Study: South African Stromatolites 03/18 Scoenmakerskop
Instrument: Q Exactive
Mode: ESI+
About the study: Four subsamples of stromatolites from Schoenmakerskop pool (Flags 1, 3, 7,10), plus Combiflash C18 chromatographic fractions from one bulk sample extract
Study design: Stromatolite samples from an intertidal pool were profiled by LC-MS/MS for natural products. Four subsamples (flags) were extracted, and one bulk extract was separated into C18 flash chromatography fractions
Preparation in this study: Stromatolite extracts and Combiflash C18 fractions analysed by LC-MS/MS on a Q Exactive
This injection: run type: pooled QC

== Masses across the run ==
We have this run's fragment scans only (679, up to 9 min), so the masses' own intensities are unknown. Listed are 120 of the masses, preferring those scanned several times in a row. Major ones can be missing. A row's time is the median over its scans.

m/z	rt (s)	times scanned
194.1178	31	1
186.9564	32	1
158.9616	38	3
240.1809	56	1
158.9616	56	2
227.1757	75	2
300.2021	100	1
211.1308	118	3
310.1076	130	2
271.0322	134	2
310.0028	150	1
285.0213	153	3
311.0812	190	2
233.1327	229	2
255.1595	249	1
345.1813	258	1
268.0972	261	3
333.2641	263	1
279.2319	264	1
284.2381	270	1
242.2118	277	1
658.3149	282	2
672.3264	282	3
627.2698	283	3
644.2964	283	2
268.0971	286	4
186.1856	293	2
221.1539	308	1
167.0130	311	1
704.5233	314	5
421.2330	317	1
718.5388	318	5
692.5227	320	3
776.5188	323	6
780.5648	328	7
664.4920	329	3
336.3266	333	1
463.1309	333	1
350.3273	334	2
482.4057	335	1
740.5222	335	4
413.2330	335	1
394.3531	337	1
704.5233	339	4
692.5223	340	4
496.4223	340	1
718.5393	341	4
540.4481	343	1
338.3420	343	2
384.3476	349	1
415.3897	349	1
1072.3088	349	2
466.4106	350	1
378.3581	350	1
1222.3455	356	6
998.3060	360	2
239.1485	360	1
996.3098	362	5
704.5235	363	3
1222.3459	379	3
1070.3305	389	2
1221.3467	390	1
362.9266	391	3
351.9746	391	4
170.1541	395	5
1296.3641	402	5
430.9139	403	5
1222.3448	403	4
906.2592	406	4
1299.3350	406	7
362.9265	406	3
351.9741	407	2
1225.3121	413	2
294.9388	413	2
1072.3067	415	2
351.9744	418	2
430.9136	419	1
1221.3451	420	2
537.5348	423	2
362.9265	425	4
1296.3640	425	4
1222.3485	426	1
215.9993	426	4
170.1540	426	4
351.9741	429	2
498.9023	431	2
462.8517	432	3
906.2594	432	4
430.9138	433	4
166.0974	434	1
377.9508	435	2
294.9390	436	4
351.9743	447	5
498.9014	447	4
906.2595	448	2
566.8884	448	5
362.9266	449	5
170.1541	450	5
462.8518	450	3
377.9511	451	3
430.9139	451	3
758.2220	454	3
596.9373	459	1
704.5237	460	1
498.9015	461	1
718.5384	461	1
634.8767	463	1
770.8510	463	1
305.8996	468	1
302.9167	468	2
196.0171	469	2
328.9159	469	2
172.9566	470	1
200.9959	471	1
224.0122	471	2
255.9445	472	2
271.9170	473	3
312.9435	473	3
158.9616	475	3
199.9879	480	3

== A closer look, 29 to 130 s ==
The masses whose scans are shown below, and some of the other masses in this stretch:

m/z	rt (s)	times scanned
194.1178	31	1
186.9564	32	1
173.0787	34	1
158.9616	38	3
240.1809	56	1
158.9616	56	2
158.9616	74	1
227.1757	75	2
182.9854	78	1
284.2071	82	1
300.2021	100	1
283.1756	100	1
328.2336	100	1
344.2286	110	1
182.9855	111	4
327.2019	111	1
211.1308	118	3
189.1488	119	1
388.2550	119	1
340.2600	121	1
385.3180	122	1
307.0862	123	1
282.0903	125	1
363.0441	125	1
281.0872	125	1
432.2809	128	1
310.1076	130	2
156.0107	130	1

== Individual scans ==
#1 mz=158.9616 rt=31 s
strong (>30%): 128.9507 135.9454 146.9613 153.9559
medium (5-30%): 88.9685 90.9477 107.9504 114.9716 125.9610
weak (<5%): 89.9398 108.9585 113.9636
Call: Likely salt cluster ion.

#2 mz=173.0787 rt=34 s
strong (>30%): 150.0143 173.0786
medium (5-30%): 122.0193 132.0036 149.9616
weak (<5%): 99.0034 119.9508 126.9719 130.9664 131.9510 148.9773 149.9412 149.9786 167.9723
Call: Best ion formula, uncertain: C6H14NaO4+. This spectrum alone may not be enough to confirm it.

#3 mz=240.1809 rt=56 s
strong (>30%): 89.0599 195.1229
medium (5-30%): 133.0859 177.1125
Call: Likely 3,6,9,12-Tetraoxatetradecan-1-ol, CCOCCOCCOCCOCCO (C10H22O5, [M+NH4]+). Class: Organooxygen compounds.
Structure candidates for C10H22O5 [M+NH4]+, most likely first:
  3,6,9,12-Tetraoxatetradecan-1-ol, CCOCCOCCOCCOCCO: 73%
  something else: 27%
Peak assignments:
  89.0599 C4H9O2+
  177.1125 C8H17O4+
  195.1229 C8H19O5+ (C2H7N lost)

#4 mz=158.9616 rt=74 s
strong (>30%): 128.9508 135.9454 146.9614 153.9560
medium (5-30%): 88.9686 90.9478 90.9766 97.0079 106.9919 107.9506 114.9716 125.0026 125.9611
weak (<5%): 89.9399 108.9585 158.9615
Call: Likely salt cluster ion.

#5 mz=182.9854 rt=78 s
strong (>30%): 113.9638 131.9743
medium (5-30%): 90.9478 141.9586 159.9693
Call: Likely inorganic or metal-containing ion.

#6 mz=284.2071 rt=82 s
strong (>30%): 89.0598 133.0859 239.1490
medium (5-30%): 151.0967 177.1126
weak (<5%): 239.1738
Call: [M+NH4]+ of C12H26O6; best candidate, uncertain: 3,6,9,12,15-Pentaoxaheptadecan-1-ol, CCOCCOCCOCCOCCOCCO. Class: Organooxygen compounds.
Structure candidates for C12H26O6 [M+NH4]+, most likely first:
  3,6,9,12,15-Pentaoxaheptadecan-1-ol, CCOCCOCCOCCOCCOCCO: 54%
  something else: 46%
Peak assignments:
  89.0598 C4H9O2+
  133.0859 C6H13O3+
  151.0967 C6H15O4+ (C6H15NO2 lost)
  239.1490 C10H23O6+ (C2H7N lost)

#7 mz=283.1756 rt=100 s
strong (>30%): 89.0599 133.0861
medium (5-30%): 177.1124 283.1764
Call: [M+H]+ of Hexaethylene glycol (C12H26O7); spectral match. OCCOCCOCCOCCOCCOCCO. Compound class: Organic oxygen compounds / Organooxygen compounds.
Peak assignments:
  89.0599 C4H9O2+ (C8H18O5 lost)
  133.0861 C6H13O3+ (C6H14O4 lost)
  177.1124 C8H17O4+ (C4H10O3 lost)
  283.1764 C12H27O7+ (precursor)

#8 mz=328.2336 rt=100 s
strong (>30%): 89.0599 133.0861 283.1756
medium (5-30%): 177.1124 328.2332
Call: [M+NH4]+ of C14H30O7; best candidate, uncertain: CCOCCOCCOCCOCCOCCOCCO. Class: Organooxygen compounds.
Structure candidates for C14H30O7 [M+NH4]+, most likely first:
  CCOCCOCCOCCOCCOCCOCCO: 63%
  something else: 37%
Peak assignments:
  89.0599 C4H9O2+
  133.0861 C6H13O3+
  177.1124 C8H17O4+
  283.1756 C12H27O7+ (C2H7N lost)
  328.2332 C14H34NO7+ (precursor)

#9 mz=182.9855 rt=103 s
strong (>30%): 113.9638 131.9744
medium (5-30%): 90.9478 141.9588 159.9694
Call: Likely inorganic or metal-containing ion.

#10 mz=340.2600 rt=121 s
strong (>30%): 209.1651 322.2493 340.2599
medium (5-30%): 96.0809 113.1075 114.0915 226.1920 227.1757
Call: Ion formula C18H34N3O3+; adduct and structure open. Class: Lactams.
Peak assignments:
  96.0809 C6H10N+
  113.1075 C6H13N2+
  114.0915 C6H12NO+
  209.1651 C12H21N2O+ (C6H13NO2 lost)
  226.1920 C12H24N3O+ (C6H10O2 lost)
  227.1757 C12H23N2O2+ (C6H11NO lost)
  322.2493 C18H32N3O2+ (H2O lost)
  340.2599 C18H34N3O3+ (precursor)

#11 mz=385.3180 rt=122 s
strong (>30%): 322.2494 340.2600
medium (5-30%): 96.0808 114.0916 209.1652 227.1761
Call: Neutral losses: C2H7N to 340.2600. Ranked ion formulas (unconfirmed): C20H41N4O3+ 0.75. The first would be C20H40N4O3 as [M+H]+. If C20H41N4O3+: fragments: 340.2600 C18H34N3O3+, 322.2494 C18H32N3O2+, 227.1761 C12H23N2O2+, 209.1652 C12H21N2O+, 114.0916 C6H12NO+, 96.0808 C6H10N+. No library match.

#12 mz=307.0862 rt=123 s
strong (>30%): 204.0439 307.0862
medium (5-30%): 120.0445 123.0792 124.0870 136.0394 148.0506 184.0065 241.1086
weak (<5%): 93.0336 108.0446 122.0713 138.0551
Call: Likely Cc1cc(C)nc(NS(=O)(=O)c2ccc(NC=O)cc2)n1 (C13H14N4O3S, [M+H]+). Class: Benzene and substituted derivatives.
Structure candidates for C13H14N4O3S [M+H]+, most likely first:
  Cc1cc(C)nc(NS(=O)(=O)c2ccc(NC=O)cc2)n1: 73%
  something else: 27%
Peak assignments:
  93.0336 C6H5O+
  108.0446 C6H6NO+ (C7H9N3O2S lost)
  120.0445 C7H6NO+ (C6H9N3O2S lost)
  122.0713 C6H8N3+ (C7H7NO3S lost)
  123.0792 C6H9N3+•
  124.0870 C6H10N3+ (C7H5NO3S lost)
  136.0394 C7H6NO2+ (C6H9N3OS lost)
  138.0551 C7H8NO2+ (C6H7N3OS lost)
  148.0506 C7H6N3O+ (C6H9NO2S lost)
  184.0065 C7H6NO3S+ (C6H9N3 lost)
  204.0439 C6H10N3O3S+ (C7H5N lost)
  241.1086 C13H13N4O+ (H2O2S lost)
  307.0862 C13H15N4O3S+ (precursor)

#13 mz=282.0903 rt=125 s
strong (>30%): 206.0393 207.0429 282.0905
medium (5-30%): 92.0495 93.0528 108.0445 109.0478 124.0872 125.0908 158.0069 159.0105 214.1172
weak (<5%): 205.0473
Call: By mass alone: 124.0872 C6H10N3+, 108.0445 C6H6NO+, 92.0495 C6H6N+. No confident formula. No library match.

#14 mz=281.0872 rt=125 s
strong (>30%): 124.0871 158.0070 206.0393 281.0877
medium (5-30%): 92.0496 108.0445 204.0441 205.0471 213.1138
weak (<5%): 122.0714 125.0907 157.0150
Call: By mass alone: 124.0871 C6H10N3+, 108.0445 C6H6NO+, 92.0496 C6H6N+. No confident formula. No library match.

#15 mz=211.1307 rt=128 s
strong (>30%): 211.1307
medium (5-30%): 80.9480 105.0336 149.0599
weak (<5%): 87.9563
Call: Ion formula C10H20NaO3+; adduct and structure open. This ion alone may not settle the call.

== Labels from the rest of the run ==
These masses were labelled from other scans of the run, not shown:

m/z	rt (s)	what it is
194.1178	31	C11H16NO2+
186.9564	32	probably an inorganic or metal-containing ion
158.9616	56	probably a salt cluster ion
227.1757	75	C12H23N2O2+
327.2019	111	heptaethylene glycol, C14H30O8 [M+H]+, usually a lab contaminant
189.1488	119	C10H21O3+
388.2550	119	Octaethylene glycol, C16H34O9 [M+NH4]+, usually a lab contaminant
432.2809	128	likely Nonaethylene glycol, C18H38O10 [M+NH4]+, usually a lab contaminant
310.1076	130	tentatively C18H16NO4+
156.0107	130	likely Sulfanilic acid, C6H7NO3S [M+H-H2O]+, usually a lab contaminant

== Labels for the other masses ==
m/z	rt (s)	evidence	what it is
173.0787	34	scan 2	tentatively C6H14NaO4+
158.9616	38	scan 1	probably a salt cluster ion
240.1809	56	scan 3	likely 3,6,9,12-Tetraoxatetradecan-1-ol, C10H22O5 [M+NH4]+, usually a lab contaminant
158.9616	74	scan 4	probably a salt cluster ion
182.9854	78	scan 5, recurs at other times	probably an inorganic or metal-containing ion (perhaps background, or a peak's tail)
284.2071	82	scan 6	tentatively 3,6,9,12,15-Pentaoxaheptadecan-1-ol, C12H26O6 [M+NH4]+, usually a lab contaminant
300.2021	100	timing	probably [M+NH4]+ of the molecule that gives 283.1756 (putatively Hexaethylene glycol), usually a lab contaminant
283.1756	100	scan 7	putatively Hexaethylene glycol, C12H26O7 [M+H]+, usually a lab contaminant
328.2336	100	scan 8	tentatively CCOCCOCCOCCOCCOCCOCCO, C14H30O7 [M+NH4]+, usually a lab contaminant
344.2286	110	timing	probably [M+NH4]+ of the molecule that gives 327.2019 (heptaethylene glycol), usually a lab contaminant
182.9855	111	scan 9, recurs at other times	probably an inorganic or metal-containing ion (perhaps background, or a peak's tail)
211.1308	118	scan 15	probably C10H20NaO3+
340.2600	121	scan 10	C18H34N3O3+
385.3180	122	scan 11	no label
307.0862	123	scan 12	likely Cc1cc(C)nc(NS(=O)(=O)c2ccc(NC=O)cc2)n1, C13H14N4O3S [M+H]+
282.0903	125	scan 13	no label
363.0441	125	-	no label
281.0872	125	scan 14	no label

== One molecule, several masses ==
- At 100 s, 2 masses probably come from one molecule, putatively Hexaethylene glycol (C12H26O7), usually a lab contaminant: 283.1756 [M+H]+ and 300.2021 [M+NH4]+.
- At 111 s, 2 masses probably come from one molecule, heptaethylene glycol (C14H30O8), usually a lab contaminant: 327.2019 [M+H]+ and 344.2286 [M+NH4]+.